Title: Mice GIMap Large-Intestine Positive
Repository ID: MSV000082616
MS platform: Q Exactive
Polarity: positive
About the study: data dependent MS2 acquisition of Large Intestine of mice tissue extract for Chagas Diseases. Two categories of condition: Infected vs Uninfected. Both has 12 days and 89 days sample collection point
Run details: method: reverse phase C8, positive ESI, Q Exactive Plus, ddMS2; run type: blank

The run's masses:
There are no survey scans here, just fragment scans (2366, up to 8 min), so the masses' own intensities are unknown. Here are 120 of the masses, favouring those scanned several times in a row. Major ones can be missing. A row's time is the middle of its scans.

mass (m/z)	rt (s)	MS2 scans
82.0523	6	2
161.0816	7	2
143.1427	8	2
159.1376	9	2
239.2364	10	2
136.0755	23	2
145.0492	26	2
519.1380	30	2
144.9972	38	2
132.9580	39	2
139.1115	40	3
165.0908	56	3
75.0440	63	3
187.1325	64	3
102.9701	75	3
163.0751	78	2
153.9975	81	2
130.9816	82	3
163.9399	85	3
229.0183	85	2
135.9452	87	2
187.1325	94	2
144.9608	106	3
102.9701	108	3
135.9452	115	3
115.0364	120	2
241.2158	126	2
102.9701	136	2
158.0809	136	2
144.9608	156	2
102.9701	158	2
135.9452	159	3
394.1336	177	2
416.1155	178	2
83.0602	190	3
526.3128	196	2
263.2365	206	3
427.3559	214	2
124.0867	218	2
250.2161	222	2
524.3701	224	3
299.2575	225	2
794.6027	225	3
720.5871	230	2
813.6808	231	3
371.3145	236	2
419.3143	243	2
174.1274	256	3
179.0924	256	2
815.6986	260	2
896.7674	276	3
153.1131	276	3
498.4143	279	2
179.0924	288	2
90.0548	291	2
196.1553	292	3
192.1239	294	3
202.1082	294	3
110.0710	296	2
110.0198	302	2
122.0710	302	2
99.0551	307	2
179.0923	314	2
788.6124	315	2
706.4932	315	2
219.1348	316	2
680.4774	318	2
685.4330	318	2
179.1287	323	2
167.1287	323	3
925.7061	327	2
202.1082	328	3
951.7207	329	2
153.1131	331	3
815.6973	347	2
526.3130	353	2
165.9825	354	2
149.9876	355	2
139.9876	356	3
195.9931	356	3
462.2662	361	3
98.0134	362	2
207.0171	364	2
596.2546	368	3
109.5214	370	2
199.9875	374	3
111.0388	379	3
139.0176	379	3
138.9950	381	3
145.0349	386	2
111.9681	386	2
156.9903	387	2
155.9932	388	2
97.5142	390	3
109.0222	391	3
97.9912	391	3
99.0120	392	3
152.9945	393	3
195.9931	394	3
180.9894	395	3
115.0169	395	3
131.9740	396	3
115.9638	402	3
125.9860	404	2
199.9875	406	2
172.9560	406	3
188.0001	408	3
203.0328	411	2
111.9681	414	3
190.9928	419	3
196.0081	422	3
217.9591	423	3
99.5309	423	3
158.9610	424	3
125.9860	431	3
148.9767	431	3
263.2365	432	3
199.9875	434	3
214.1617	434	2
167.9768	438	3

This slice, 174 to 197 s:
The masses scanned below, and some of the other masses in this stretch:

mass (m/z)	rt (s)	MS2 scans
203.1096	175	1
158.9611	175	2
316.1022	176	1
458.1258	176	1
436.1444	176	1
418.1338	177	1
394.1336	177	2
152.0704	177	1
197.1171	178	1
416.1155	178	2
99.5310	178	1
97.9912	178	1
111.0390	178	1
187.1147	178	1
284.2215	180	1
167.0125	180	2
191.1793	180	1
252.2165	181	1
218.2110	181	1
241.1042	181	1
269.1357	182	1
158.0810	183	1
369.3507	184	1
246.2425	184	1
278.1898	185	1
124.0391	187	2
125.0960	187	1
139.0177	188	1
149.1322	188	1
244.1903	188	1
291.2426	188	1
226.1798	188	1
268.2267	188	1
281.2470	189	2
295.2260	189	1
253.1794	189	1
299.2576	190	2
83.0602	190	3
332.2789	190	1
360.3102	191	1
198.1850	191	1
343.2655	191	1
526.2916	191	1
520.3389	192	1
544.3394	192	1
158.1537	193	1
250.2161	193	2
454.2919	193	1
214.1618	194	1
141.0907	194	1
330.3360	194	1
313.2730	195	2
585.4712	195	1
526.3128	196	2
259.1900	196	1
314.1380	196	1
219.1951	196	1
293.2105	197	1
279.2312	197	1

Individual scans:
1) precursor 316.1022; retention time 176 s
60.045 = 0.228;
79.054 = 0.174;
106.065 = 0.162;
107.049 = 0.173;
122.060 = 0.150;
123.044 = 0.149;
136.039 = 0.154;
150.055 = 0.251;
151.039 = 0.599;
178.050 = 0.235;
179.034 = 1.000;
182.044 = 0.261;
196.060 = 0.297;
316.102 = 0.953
Ion formula C13H18NO8+; adduct and structure open.

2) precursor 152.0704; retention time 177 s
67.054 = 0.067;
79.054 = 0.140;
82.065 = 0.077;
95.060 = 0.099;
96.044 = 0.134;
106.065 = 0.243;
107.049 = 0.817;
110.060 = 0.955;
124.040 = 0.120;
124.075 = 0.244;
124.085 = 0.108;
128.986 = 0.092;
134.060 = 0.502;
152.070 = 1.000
Ion formula C8H10NO2+; adduct and structure open.

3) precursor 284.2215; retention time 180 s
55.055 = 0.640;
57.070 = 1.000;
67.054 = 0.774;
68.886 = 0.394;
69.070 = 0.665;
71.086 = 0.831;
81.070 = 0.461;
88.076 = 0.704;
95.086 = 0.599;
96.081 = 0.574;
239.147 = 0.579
Ion formula C16H30NO3+; adduct and structure open.

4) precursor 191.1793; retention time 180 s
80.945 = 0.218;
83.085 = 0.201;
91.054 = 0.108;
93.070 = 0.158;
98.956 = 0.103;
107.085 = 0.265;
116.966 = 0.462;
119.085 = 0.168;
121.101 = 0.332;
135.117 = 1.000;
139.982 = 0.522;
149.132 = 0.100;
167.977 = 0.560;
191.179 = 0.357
Ion formula C14H23+; adduct and structure open.

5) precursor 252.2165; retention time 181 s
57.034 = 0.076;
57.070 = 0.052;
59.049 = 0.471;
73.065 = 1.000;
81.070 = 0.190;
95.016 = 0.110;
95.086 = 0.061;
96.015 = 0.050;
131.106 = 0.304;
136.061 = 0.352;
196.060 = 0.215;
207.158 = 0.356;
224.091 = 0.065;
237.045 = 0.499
Mass differences fit C2H7N to 207.158. C12H30NO4+; most likely C12H26O4 as [M+NH4]+. No structure assigned.
Structure candidates for C12H26O4 [M+NH4]+, most likely first:
  2-[2-(2-ethoxypropoxy)propoxy]-1-methoxypropane, CCOC(C)COC(C)COC(C)COC 38%
  1-ethoxy-2-[2-(2-methoxypropoxy)propoxy]propane, CCOCC(C)OCC(C)OCC(C)OC 17%
  something else 45%

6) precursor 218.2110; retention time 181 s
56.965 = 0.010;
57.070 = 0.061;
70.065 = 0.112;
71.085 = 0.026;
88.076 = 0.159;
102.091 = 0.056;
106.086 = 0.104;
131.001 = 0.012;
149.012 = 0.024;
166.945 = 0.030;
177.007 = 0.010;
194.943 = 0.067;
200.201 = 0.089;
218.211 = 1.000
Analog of Lauryldiethanolamine (CCCCCCCCCCCCN(CCO)CCO); mass difference -56.0626, -C4H8. Likely C12H27NO2, observed as [M+H]+. Most simply C4H8 fewer (shorter chain), position undetermined. Treat the relationship as a lead only.

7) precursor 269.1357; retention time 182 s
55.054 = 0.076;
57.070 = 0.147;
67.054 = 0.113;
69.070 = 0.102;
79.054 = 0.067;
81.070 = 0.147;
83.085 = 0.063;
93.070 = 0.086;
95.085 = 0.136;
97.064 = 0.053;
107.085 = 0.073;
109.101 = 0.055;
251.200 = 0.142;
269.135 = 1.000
Tentative composition C12H22NaO5+. This spectrum alone may not be enough to confirm it.

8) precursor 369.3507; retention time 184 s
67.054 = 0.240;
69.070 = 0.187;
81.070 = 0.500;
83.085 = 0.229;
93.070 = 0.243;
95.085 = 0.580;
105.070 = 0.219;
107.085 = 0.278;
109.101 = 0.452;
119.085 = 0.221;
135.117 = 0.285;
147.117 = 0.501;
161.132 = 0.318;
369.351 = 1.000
Ion formula C27H45+; adduct and structure open.

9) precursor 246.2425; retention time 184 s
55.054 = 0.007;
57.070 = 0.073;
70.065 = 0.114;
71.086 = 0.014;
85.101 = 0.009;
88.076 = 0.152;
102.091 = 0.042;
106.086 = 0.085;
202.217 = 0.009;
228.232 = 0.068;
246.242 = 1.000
Ion formula C14H32NO2+; adduct and structure open.

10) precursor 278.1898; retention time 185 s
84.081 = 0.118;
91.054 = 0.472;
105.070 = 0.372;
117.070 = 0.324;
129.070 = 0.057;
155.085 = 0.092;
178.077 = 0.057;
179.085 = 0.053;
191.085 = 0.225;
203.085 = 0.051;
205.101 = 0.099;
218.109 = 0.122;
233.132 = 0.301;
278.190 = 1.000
Putatively Amitriptyline (C20H23N, [M+H]+): CN(C)CCC=C1c2ccccc2CCc2ccccc21

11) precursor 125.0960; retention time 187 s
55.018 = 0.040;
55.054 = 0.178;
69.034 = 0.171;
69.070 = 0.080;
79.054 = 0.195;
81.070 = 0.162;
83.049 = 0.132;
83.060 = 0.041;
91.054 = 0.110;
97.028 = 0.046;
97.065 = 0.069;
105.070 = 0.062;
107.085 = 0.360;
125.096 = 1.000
Ion formula C8H13O+; adduct and structure open.

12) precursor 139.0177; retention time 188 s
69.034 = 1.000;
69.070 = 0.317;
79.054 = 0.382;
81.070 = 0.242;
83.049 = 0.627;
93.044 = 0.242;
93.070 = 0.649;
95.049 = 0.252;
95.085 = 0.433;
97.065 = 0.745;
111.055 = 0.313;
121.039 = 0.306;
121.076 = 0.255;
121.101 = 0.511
Fragments with one fitting formula: 93.044 C5H5N2+.

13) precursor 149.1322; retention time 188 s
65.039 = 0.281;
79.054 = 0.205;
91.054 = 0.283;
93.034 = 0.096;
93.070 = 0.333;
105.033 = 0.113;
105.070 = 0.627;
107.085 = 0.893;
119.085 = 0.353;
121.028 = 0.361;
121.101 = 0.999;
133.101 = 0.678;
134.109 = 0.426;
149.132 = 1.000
Ion formula C11H17+; adduct and structure open.

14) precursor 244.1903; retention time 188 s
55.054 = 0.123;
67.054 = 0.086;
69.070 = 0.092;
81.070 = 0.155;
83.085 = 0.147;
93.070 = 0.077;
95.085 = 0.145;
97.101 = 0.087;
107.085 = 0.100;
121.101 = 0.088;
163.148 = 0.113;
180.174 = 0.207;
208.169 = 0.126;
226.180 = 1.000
C13H26NO3+; most likely C13H25NO3 as [M+H]+. No structure assigned.
Structure candidates for C13H25NO3 [M+H]+, most likely first:
  13-amino-13-oxotridecanoic acid, NC(=O)CCCCCCCCCCCC(=O)O (in silico) 21%
  something else 79%

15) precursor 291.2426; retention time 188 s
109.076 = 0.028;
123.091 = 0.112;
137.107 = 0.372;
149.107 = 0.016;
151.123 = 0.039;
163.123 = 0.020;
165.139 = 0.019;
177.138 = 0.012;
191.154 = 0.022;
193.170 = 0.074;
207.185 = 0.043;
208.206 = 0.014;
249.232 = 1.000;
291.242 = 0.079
Tentative composition C18H31N2O+.

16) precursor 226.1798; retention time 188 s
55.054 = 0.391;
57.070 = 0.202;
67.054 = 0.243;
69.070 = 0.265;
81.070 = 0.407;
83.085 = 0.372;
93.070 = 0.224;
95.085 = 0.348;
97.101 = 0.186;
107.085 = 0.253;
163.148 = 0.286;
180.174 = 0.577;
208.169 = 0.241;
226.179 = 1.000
Appears at about the same time as scan 14, and together they fit one molecule, C13H25NO3, as [M+H]+ there and [M+H-H2O]+ here. That would make the ion C13H24NO2+.

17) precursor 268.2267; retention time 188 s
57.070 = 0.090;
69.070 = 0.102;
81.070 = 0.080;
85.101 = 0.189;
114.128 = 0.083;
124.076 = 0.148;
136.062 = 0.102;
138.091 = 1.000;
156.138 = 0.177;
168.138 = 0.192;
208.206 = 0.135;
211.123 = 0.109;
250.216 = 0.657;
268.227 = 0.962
Ion formula C16H30NO2+; adduct and structure open.

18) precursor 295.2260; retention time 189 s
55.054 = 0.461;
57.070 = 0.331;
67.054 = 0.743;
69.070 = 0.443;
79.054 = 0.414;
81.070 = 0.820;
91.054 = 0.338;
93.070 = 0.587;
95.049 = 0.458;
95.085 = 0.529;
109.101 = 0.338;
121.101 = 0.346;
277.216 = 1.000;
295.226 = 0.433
Ion formula C18H31O3+; adduct and structure open.

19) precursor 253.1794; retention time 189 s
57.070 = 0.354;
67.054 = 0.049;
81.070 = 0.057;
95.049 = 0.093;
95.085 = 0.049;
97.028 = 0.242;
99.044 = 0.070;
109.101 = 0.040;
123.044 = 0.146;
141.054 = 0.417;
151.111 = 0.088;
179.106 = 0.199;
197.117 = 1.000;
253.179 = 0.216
C15H25O3+; most likely C15H24O3 as [M+H]+. No structure assigned.
Structure candidates for C15H24O3 [M+H]+, most likely first:
  5,7-ditert-butyl-8-oxabicyclo[3.2.1]octane-3,6-dione, CC(C)(C)C1C(=O)C2(C(C)(C)C)CC(=O)CC1O2 9%
  CC(C)(C)CC(=O)C=CC=CC(=O)OC(C)(C)C (in silico) 4%
  something else 87%

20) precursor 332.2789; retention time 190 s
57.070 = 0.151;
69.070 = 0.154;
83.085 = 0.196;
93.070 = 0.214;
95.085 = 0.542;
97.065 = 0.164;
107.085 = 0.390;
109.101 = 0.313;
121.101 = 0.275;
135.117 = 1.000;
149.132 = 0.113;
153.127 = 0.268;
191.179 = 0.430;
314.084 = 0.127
C18H38NO4+; most likely C18H34O4 as [M+NH4]+. No structure assigned.
Structure candidates for C18H34O4 [M+NH4]+, most likely first:
  CC(C)CC(C)(C#CC(C)(CC(C)C)OCCO)OCCO 20%
  something else 80%

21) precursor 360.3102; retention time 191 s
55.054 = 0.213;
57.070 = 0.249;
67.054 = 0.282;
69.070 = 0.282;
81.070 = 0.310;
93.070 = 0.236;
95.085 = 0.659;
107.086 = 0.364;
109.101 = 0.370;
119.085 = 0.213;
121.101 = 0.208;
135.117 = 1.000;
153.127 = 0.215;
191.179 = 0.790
Tentative composition C20H42NO4+.
Structure candidates for C20H38O4 [M+NH4]+, most likely first:
  3-hexanoyloxytetradecanoic acid, CCCCCCCCCCCC(CC(=O)O)OC(=O)CCCCC 6%
  8-hexanoyloxytetradecanoic acid, CCCCCCC(CCCCCCC(=O)O)OC(=O)CCCCC 4%
  something else 90%

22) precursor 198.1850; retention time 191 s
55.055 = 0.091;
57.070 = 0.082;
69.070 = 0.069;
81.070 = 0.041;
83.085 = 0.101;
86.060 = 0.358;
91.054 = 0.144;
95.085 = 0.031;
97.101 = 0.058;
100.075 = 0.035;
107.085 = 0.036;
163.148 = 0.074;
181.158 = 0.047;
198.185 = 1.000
Ion formula C12H24NO+; adduct and structure open.

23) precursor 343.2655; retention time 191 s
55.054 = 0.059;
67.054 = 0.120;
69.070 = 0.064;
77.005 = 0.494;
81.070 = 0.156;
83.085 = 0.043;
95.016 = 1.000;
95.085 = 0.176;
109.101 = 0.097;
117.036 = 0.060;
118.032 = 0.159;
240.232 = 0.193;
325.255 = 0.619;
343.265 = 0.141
Tentative composition C20H39O2S+.

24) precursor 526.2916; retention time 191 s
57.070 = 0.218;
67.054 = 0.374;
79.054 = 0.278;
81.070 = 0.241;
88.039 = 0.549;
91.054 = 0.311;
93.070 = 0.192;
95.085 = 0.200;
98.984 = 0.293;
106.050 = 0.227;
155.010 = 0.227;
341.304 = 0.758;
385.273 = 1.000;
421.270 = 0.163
Level 3: LPE 22:6 | C27H44NO7P | [M+H]+.

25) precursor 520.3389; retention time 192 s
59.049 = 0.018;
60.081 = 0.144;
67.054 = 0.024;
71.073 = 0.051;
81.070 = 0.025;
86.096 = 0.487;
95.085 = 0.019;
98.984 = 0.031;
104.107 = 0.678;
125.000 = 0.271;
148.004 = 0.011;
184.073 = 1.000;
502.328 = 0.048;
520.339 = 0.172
LPC 18:2, C26H50NO7P, [M+H]+; lysophosphatidylcholine by its class-specific fragments.

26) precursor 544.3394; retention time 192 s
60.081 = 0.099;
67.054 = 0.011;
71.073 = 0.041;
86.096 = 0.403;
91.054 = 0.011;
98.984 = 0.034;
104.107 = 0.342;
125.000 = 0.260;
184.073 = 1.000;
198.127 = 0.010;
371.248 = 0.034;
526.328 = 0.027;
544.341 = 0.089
Lipid: LPC 20:4 (C28H50NO7P, [M+H]+).

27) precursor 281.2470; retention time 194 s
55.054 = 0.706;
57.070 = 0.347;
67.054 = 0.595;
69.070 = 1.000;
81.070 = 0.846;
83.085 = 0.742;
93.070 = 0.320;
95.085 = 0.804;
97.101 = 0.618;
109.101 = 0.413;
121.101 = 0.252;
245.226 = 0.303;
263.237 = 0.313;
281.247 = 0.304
Ion formula C18H33O2+; adduct and structure open. Class: Fatty Acyls.

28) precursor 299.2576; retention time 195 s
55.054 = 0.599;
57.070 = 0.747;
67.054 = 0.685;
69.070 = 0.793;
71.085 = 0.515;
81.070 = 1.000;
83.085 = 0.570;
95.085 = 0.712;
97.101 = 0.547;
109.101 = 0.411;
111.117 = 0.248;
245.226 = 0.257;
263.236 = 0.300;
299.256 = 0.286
Ion formula C18H35O3+; adduct and structure open. Class: Fatty Acyls.

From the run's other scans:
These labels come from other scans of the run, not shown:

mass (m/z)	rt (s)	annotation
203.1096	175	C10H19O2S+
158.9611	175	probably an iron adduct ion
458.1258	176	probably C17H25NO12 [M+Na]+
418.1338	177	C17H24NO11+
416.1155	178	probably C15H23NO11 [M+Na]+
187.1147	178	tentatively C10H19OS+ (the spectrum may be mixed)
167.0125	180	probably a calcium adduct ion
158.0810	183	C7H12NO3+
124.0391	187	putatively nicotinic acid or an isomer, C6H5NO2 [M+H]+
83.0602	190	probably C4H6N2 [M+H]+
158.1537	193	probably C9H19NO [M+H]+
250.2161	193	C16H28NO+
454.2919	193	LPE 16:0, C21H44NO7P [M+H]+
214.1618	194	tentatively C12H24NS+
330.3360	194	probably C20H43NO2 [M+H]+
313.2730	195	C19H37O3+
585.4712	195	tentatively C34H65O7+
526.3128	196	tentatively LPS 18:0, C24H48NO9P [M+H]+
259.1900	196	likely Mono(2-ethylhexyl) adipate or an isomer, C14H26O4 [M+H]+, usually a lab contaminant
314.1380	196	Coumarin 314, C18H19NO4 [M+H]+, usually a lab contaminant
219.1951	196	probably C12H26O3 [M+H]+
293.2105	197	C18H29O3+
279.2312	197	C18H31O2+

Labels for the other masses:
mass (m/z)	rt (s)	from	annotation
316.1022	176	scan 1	C13H18NO8+
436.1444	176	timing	probably [M+H]+ of the molecule that gives 458.1258 (C17H25NO12)
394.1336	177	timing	probably [M+H]+ of the molecule that gives 416.1155 (C15H23NO11)
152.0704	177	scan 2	C8H10NO2+
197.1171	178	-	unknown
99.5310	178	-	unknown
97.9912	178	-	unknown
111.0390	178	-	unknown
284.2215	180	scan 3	C16H30NO3+
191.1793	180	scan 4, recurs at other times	C14H23+ (perhaps background, or a peak's tail)
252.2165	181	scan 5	probably C12H26O4 [M+NH4]+
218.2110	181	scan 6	probably C12H27NO2 [M+H]+
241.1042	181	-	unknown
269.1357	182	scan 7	tentatively C12H22NaO5+
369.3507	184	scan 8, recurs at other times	C27H45+ (perhaps background, or a peak's tail)
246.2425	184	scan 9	C14H32NO2+
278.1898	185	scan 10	putatively Amitriptyline, C20H23N [M+H]+
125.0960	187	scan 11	C8H13O+
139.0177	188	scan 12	unknown
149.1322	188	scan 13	C11H17+
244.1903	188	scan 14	probably C13H25NO3 [M+H]+
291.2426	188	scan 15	tentatively C18H31N2O+
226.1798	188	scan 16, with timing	probably [M+H-H2O]+ of the molecule that gives 244.1903 (C13H25NO3)
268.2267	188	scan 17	C16H30NO2+
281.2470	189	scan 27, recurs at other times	C18H33O2+ (perhaps background, or a peak's tail)
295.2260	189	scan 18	C18H31O3+
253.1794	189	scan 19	probably C15H24O3 [M+H]+
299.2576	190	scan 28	C18H35O3+
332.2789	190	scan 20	probably C18H34O4 [M+NH4]+
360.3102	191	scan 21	tentatively C20H42NO4+
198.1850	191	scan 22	C12H24NO+
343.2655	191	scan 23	tentatively C20H39O2S+
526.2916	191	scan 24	LPE 22:6, C27H44NO7P [M+H]+
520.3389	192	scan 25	LPC 18:2, C26H50NO7P [M+H]+
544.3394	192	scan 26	LPC 20:4, C28H50NO7P [M+H]+
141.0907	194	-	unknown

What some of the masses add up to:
- At 176 s, 2 masses probably come from one molecule, C17H25NO12: 458.1258 [M+Na]+ and 436.1444 [M+H]+.
- At 178 s, 2 masses probably come from one molecule, C15H23NO11: 416.1155 [M+Na]+ and 394.1336 [M+H]+.
- At 188 s, 2 masses probably come from one molecule, C13H25NO3: 244.1903 [M+H]+ and 226.1798 [M+H-H2O]+.